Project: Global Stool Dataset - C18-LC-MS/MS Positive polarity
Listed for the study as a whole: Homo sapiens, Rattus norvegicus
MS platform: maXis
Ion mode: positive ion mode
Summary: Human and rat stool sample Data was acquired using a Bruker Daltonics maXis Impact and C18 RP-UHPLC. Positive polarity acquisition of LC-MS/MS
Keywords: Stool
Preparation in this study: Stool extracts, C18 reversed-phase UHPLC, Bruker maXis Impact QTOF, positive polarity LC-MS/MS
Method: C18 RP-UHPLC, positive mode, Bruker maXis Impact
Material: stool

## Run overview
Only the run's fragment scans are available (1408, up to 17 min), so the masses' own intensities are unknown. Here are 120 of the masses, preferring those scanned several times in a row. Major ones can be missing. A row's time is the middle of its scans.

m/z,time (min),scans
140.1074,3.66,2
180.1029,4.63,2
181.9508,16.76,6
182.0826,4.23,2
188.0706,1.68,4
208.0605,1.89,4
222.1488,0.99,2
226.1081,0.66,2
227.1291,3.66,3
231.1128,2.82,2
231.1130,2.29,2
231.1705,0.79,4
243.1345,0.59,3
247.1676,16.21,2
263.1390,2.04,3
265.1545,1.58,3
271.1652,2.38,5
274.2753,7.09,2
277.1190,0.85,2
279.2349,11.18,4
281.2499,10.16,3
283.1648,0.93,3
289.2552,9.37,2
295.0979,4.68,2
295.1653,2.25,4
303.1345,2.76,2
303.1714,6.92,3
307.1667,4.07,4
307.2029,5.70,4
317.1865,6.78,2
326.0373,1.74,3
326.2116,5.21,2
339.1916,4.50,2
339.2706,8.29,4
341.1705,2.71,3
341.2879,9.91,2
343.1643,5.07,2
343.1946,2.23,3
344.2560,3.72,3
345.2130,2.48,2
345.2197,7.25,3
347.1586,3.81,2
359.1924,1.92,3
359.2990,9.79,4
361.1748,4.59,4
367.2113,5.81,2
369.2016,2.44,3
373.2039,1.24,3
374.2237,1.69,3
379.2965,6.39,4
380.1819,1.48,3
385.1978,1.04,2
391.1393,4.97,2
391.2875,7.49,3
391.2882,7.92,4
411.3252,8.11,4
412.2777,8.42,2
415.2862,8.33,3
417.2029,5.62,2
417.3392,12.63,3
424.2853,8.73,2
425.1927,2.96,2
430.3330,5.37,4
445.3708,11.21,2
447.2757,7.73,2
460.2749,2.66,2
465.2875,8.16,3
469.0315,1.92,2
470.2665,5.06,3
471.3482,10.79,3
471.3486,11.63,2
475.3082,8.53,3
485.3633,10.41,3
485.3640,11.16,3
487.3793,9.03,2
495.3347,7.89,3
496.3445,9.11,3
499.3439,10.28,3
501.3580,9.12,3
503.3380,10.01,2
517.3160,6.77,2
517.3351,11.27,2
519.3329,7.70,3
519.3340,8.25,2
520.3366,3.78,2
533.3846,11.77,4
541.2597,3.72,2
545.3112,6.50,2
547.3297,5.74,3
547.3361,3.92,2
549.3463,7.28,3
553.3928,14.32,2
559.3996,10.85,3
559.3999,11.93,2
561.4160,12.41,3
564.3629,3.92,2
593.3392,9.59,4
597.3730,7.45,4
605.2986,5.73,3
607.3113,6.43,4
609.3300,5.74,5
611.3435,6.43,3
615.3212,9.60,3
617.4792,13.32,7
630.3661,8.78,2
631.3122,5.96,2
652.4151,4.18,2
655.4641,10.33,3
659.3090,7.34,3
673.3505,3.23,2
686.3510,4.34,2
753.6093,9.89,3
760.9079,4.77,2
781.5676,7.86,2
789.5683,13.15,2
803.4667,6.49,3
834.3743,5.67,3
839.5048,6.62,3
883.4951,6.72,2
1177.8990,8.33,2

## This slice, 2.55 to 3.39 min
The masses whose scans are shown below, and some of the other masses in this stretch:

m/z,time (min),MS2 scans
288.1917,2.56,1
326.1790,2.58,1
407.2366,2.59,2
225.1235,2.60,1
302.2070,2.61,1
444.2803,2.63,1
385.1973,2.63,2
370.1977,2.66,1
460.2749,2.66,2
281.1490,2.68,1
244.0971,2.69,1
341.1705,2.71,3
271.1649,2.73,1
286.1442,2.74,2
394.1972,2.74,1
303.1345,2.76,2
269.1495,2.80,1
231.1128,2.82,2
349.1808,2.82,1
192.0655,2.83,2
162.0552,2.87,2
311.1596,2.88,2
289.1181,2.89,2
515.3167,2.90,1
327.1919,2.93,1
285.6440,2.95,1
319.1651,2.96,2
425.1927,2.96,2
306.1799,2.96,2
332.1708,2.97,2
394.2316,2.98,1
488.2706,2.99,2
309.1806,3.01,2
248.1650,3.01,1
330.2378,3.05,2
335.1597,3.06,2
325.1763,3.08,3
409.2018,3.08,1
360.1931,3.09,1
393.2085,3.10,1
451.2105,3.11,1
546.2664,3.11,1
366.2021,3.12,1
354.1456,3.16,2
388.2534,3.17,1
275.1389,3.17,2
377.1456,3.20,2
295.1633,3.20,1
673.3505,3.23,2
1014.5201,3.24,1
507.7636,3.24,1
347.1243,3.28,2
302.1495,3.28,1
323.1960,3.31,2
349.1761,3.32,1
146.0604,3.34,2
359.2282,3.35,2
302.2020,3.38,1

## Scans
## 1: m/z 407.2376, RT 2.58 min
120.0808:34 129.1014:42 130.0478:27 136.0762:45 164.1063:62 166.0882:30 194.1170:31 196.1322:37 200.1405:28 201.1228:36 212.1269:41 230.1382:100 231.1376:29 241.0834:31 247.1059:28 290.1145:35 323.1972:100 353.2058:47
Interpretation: Losses from the precursor: 3 H2O to 353.2058. No confident formula. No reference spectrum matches.

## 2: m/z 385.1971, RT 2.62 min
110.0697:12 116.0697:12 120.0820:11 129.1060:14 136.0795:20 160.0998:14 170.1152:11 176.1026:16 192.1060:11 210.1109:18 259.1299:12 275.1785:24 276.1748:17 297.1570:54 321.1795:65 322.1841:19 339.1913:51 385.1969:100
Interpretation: Losses from the precursor: CH2O2 to 339.1913, CH2O2 + H2O to 321.1795. Fragments with one fitting formula: 116.0697 C5H10NO2+. No confident formula. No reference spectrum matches.

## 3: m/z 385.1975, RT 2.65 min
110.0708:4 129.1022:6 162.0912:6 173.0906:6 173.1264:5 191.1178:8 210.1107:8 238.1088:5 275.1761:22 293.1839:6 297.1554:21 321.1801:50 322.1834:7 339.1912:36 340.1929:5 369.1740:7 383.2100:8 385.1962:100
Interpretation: Losses from the precursor: CH2O2 to 339.1912, CH2O2 + H2O to 321.1801. No confident formula. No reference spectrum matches.

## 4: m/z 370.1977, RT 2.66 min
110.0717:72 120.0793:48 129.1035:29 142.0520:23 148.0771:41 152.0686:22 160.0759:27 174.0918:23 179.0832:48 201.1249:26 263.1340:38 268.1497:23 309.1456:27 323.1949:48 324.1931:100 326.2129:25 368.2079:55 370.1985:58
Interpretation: Losses from the precursor: CH2O2 to 324.1931. No confident formula. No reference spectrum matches.

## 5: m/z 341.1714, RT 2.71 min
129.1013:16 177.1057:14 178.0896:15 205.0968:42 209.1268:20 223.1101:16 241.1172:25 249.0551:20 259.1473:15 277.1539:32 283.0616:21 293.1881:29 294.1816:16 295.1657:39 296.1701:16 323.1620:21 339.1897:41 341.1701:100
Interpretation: Losses from the precursor: H2O to 323.1620, CH2O2 to 295.1657, CH2O2 + H2O to 277.1539, C5H8O4 to 209.1268. No confident formula. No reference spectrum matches.

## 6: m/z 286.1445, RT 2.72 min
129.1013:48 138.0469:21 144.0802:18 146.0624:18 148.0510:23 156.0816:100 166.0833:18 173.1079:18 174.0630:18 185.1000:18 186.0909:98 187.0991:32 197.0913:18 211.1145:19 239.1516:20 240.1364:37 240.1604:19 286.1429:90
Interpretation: Best ion formula, uncertain: C17H20NO3+.

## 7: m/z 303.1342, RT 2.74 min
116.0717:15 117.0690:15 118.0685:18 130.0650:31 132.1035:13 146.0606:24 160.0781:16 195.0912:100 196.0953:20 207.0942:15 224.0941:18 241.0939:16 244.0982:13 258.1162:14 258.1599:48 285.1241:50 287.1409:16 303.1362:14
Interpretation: Losses from the precursor: H2O to 285.1241. Fragments with one fitting formula: 116.0717 C5H10NO2+. No confident formula. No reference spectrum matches.

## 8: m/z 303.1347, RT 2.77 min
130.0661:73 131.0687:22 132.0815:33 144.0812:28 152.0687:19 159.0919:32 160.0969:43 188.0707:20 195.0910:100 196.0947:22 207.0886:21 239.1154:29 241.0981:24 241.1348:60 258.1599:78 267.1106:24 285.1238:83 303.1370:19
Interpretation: Losses from the precursor: H2O to 285.1238. No confident formula. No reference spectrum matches.

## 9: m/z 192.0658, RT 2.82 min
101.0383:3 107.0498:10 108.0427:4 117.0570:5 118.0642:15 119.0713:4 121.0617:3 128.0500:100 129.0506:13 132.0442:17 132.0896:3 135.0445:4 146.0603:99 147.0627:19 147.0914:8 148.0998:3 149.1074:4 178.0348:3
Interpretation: Likely (2-oxo-2,3-dihydro-1H-indol-3-yl)acetic acid, O=C(O)CC1C(O)=Nc2ccccc21 (C10H9NO3, [M+H]+). Confidence 0.85. Class: Indoles and derivatives.
Ranked candidates for C10H9NO3 [M+H]+:
  (2-oxo-2,3-dihydro-1H-indol-3-yl)acetic acid, O=C(O)CC1C(O)=Nc2ccccc21 (0.85)
  not listed (0.15)
Peaks:
  107.0498 C7H7O+ (C3H3NO2 lost)
  118.0642 C8H8N+ (C2H2O3 lost)
  128.0500 C9H6N+ (CH2O2 + H2O lost)
  132.0442 C8H6NO+ from *C1C(O)=Nc2ccccc21
  146.0603 C9H8NO+ (CH2O2 lost)

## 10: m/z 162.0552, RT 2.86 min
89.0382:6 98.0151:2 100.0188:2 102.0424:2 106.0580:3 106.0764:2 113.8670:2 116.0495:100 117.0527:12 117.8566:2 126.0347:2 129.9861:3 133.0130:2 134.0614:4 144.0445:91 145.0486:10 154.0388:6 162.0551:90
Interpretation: C9H8NO2+; most likely C9H7NO2 as [M+H]+. No structure assigned. Confidence 0.95.
Ranked candidates for C9H7NO2 [M+H]+:
  2,4-Quinolinediol, Oc1cc(O)c2ccccc2n1 (0.21)
  2,8-Quinolinediol, O=c1ccc2cccc(O)c2[nH]1 (0.06)
  quinoline-2,6-diol, Oc1ccc2nc(O)ccc2c1 (0.04)
  7-hydroxy-1H-quinolin-2-one, O=c1ccc2ccc(O)cc2[nH]1 (0.04)
  not listed (0.65)
Peaks:
  89.0382 C7H5+ (C2H3NO2 lost)
  116.0495 C8H6N+ (CH2O2 lost)
  134.0614 C8H8NO+ (CO lost)
  144.0445 C9H6NO+ (H2O lost)
  162.0551 precursor

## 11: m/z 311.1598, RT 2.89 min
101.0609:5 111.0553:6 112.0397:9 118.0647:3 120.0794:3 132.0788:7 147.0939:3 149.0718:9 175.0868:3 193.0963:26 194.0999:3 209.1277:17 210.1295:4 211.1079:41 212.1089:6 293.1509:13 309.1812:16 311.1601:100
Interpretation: Losses from the precursor: H2O to 293.1509. Candidate ion formulas, none certain: C15H23N2O5+, score 0.32; C13H24N2NaO5+, score 0.09. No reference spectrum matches.

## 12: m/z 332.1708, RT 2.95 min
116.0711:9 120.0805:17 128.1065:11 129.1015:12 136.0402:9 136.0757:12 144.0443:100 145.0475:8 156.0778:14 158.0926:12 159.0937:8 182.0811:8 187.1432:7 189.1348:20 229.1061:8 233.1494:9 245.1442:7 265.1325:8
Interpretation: Fragments with one fitting formula: 116.0711 C5H10NO2+. No confident formula. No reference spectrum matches.

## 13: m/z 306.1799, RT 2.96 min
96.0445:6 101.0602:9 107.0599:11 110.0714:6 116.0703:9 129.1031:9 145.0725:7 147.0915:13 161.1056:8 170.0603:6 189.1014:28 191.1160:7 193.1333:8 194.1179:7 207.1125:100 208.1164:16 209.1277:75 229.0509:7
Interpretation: Fragments with one fitting formula: 116.0703 C5H10NO2+. Candidate ion formulas, none certain: C16H24N3O3+, score 0.32. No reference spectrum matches.

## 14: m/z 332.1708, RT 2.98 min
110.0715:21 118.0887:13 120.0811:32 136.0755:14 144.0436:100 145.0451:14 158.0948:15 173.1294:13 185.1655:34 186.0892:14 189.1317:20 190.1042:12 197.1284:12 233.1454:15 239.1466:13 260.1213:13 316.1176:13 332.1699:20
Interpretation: Fragments with one fitting formula: 118.0887 C5H12NO2+. No confident formula. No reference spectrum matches.

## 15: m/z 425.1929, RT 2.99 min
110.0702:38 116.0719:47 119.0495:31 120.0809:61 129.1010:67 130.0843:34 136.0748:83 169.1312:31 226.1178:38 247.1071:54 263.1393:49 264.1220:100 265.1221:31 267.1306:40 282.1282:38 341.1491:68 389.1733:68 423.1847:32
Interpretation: C20H29N2O8+; most likely C20H28N2O8 as [M+H]+. No structure assigned. This scan alone may not settle the call. Confidence 0.86.
Ranked candidates for C20H28N2O8 [M+H]+:
  O=C(CNC(Cc1ccccc1)C(=O)N1CCCC1C(=O)O)C(O)C(O)C(O)CO (in silico) (0.16)
  O=C(O)C1CCCN1C(=O)C(Cc1ccccc1)NCC1(O)OC(CO)C(O)C1O (in silico) (0.03)
  not listed (0.81)
Peaks:
  116.0719 C5H10NO2+
  119.0495 C8H7O+
  120.0809 C8H10N+
  136.0748 C8H10NO+
  263.1393 C14H19N2O3+
  389.1733 C20H25N2O6+ (2 H2O lost)

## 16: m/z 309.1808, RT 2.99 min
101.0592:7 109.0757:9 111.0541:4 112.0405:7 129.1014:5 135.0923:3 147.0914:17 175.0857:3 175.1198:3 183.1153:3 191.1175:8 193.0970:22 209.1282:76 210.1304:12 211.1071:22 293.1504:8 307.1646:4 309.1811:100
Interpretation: Candidate ion formulas, none certain: C16H25N2O4+, score 0.67. The first would be C16H24N2O4 as [M+H]+. Under C16H25N2O4+: fragments: 293.1504 C15H21N2O4+, 211.1071 C10H15N2O3+, 209.1282 C11H17N2O2+, 193.0970 C10H13N2O2+, 191.1175 C11H15N2O+, 147.0914 C9H11N2+, 129.1014 C6H13N2O+, 112.0405 C5H6NO2+, 111.0541 C5H7N2O+, 109.0757 C6H9N2+, 101.0592 C5H9O2+. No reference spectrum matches.

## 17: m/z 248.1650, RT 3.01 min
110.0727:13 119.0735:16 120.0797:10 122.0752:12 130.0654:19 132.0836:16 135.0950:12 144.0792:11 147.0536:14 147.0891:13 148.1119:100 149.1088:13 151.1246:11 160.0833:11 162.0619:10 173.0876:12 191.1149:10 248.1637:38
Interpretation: Best ion formula, uncertain: C15H22NO2+. Confidence 0.55.
Peaks:
  120.0797 C8H10N+
  130.0654 C9H8N+
  148.1119 C10H14N+
  248.1637 precursor

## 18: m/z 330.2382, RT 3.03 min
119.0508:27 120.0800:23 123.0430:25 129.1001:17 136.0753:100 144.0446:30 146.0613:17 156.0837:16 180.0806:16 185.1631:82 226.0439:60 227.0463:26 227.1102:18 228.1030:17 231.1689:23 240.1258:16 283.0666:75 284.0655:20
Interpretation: Best ion formula, uncertain: C16H32N3O4+. This scan alone may not settle the call.

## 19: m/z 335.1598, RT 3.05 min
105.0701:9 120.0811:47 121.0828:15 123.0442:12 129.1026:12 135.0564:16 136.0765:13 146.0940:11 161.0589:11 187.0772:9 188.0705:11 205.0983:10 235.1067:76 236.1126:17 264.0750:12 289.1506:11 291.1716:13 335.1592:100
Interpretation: Losses from the precursor: CO2 to 291.1716. No confident formula. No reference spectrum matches.

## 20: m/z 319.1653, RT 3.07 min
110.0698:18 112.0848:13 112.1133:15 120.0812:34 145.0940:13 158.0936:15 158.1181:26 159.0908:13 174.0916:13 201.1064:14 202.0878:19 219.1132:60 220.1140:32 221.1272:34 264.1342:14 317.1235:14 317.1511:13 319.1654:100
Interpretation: Fragments with one fitting formula: 112.1133 C7H14N+. No confident formula. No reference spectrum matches.

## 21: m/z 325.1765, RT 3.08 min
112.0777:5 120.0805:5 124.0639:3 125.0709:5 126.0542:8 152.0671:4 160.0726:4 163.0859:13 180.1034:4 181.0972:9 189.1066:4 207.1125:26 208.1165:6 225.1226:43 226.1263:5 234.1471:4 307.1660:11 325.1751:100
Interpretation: Losses from the precursor: H2O to 307.1660. Candidate ion formulas, none certain: C16H25N2O5+, score 0.46. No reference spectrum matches.

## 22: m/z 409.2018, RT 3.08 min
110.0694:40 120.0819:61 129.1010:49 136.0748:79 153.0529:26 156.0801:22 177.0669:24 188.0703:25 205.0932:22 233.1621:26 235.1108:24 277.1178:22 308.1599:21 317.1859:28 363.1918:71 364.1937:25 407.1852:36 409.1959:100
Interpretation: No confident formula. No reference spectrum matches.

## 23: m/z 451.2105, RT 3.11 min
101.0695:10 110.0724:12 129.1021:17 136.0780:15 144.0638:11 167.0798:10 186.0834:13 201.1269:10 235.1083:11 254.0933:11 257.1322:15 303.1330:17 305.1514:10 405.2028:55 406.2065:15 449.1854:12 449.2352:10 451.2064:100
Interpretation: Losses from the precursor: CH2O2 to 405.2028, C6H10O4 to 305.1514. No confident formula. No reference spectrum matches.

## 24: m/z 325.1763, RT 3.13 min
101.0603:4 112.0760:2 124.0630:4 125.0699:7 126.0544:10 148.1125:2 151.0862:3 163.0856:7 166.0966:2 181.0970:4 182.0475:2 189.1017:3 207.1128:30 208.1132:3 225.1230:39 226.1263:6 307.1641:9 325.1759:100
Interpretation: Losses from the precursor: H2O to 307.1641. Candidate ion formulas, none certain: C16H25N2O5+, score 0.41. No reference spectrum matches.

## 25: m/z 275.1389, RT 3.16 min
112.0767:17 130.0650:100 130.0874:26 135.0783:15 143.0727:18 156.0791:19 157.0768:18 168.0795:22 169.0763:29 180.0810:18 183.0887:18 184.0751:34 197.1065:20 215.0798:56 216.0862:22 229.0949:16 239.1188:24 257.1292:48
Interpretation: Losses from the precursor: H2O to 257.1292, 2 H2O to 239.1188, C2H6O to 229.0949, C3H9NO2 to 184.0751. No confident formula. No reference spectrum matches.

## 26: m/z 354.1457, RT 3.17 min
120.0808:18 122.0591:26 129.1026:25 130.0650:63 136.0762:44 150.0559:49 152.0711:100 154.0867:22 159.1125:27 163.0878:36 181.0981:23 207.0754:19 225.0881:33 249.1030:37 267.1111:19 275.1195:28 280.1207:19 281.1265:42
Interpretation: C19H20N3O4+; most likely C19H19N3O4 as [M+H]+. No structure assigned. Confidence 0.83.
Ranked candidates for C19H19N3O4 [M+H]+:
  Cc1ncc(CO)c(C2NC(C(=O)O)Cc3c2[nH]c2ccccc32)c1O (0.46)
  Cc1ncc(CO)c(C=NC(Cc2c[nH]c3ccccc23)C(=O)O)c1O (0.09)
  O=C(O)C1=CC(=CC=NC(Cc2c[nH]c3ccccc23)C(=O)O)CCN1 (0.03)
  not listed (0.42)
Peaks:
  120.0808 C8H10N+
  122.0591 C7H8NO+
  129.1026 C6H13N2O+
  130.0650 C9H8N+
  136.0762 C8H10NO+
  150.0559 C8H8NO2+
  152.0711 C8H10NO2+
  154.0867 C8H12NO2+
  163.0878 C9H11N2O+
  181.0981 C9H13N2O2+
  207.0754 C10H11N2O3+
  225.0881 C10H13N2O4+
  249.1030 C16H13N2O+
  275.1195 C18H15N2O+ (CH5NO3 lost)

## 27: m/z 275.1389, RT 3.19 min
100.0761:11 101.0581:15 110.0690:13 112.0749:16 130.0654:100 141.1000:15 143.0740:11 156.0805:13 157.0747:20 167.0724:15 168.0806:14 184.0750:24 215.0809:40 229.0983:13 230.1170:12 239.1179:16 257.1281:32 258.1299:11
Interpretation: Best ion formula, uncertain: C15H19N2O3+. Confidence 0.53.
Peaks:
  100.0761 C5H10NO+
  112.0749 C6H10NO+
  130.0654 C9H8N+
  156.0805 C11H10N+
  167.0724 C9H11O3+
  168.0806 C12H10N+
  184.0750 C12H10NO+ (C3H9NO2 lost)
  215.0809 C12H11N2O2+ (C3H8O lost)
  229.0983 C13H13N2O2+ (C2H6O lost)
  230.1170 C14H16NO2+ (CH3NO lost)
  239.1179 C15H15N2O+ (2 H2O lost)
  257.1281 C15H17N2O2+ (H2O lost)

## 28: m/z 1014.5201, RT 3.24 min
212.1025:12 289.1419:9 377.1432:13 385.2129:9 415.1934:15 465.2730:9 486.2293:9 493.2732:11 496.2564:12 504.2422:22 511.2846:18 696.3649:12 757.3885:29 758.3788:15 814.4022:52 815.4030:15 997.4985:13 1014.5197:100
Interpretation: Losses from the precursor: NH3 to 997.4985. No confident formula. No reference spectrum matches.

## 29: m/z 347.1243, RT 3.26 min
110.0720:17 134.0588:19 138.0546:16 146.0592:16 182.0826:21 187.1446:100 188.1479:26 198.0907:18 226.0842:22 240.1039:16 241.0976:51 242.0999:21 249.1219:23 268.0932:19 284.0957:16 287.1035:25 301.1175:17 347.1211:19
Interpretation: Losses from the precursor: CH2O2 to 301.1175, C2H4O2 to 287.1035. Candidate ion formulas, none certain: C17H19N2O6+, score 0.70. The first would be C17H18N2O6 as [M+H]+. Under C17H19N2O6+: assigned ions: 301.1175 C16H17N2O4+, 287.1035 C15H15N2O4+, 284.0957 C16H14NO4+, 249.1219 C13H17N2O3+, 241.0976 C14H13N2O2+, 240.1039 C15H14NO2+, 198.0907 C13H12NO+, 182.0826 C9H12NO3+, 146.0592 C9H8NO+, 138.0546 C7H8NO2+. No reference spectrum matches.

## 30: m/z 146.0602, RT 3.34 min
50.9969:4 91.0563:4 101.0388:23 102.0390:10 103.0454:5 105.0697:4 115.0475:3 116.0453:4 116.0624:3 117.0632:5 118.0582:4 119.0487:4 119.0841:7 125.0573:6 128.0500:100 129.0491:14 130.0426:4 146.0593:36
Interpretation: Losses from the precursor: H2O to 128.0500, CH3NO to 101.0388. Candidate ion formulas, none certain: C9H8NO+, score 0.96. The first would be C9H7NO as [M+H]+. Under C9H8NO+: assigned ions: 128.0500 C9H6N+, 119.0487 C8H7O+, 101.0388 C8H5+, 91.0563 C7H7+. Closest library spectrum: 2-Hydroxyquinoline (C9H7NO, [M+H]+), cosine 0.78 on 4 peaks; too weak to name it.

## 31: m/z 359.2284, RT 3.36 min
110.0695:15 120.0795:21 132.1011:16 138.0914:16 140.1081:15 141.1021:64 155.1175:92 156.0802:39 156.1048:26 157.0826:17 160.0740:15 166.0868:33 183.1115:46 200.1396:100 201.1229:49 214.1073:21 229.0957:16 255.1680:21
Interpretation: [M+H]+ of C16H30N4O5; a weak lead is Asn-Ile-Leu, CCC(C)C(NC(=O)C(N)CC(N)=O)C(=O)NC(CC(C)C)C(=O)O or something close to it. Confidence 0.51.
Peaks:
  138.0914 C8H12NO+
  140.1081 C8H14NO+
  141.1021 C7H13N2O+
  155.1175 C8H15N2O+
  156.0802 C11H10N+
  166.0868 C9H12NO2+
  183.1115 C4H15N4O4+
  200.1396 C9H18N3O2+
  201.1229 C9H17N2O3+
  229.0957 C8H13N4O4+
  255.1680 C8H23N4O5+

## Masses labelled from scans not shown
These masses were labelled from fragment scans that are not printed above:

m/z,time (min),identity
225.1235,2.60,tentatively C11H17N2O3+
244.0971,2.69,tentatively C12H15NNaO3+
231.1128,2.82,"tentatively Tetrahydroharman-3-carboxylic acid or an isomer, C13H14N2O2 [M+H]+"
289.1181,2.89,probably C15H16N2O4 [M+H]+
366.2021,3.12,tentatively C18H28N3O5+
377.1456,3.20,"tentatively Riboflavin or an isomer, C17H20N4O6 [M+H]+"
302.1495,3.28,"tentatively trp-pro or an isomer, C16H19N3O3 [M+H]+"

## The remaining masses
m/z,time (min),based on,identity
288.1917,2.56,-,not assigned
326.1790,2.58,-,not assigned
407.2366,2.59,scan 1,not assigned
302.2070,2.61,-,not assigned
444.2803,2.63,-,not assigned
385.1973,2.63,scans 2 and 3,not assigned
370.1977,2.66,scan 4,not assigned
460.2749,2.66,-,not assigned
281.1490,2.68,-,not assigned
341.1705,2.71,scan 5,not assigned
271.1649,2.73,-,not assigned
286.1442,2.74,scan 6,tentatively C17H20NO3+
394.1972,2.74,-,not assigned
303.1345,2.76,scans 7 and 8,not assigned
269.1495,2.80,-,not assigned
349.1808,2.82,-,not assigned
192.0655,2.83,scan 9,"likely (2-oxo-2,3-dihydro-1H-indol-3-yl)acetic acid, C10H9NO3 [M+H]+"
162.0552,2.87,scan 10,probably C9H7NO2 [M+H]+
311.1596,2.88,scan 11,not assigned
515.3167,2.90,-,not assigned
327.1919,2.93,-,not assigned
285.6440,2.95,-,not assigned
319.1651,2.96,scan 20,not assigned
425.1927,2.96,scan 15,probably C20H28N2O8 [M+H]+
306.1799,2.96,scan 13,not assigned
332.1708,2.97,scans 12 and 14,not assigned
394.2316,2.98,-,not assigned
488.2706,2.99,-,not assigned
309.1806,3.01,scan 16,not assigned
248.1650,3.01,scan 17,tentatively C15H22NO2+
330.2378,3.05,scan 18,tentatively C16H32N3O4+
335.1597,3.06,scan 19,not assigned
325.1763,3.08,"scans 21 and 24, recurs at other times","not assigned (perhaps background, or a peak's tail)"
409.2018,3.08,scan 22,not assigned
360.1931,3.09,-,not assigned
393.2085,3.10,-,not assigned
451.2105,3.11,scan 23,not assigned
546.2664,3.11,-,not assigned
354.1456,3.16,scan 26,probably C19H19N3O4 [M+H]+
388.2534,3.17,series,"likely a PEG-type polymer or detergent, one of a series with steps of C2H4O"
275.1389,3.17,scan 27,tentatively C15H19N2O3+
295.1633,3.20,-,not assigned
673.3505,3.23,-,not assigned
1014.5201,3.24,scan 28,not assigned
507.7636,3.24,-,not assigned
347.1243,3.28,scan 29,not assigned
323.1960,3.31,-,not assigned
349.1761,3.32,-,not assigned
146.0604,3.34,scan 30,not assigned
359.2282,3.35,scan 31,"tentatively Asn-Ile-Leu or an isomer, C16H30N4O5 [M+H]+"
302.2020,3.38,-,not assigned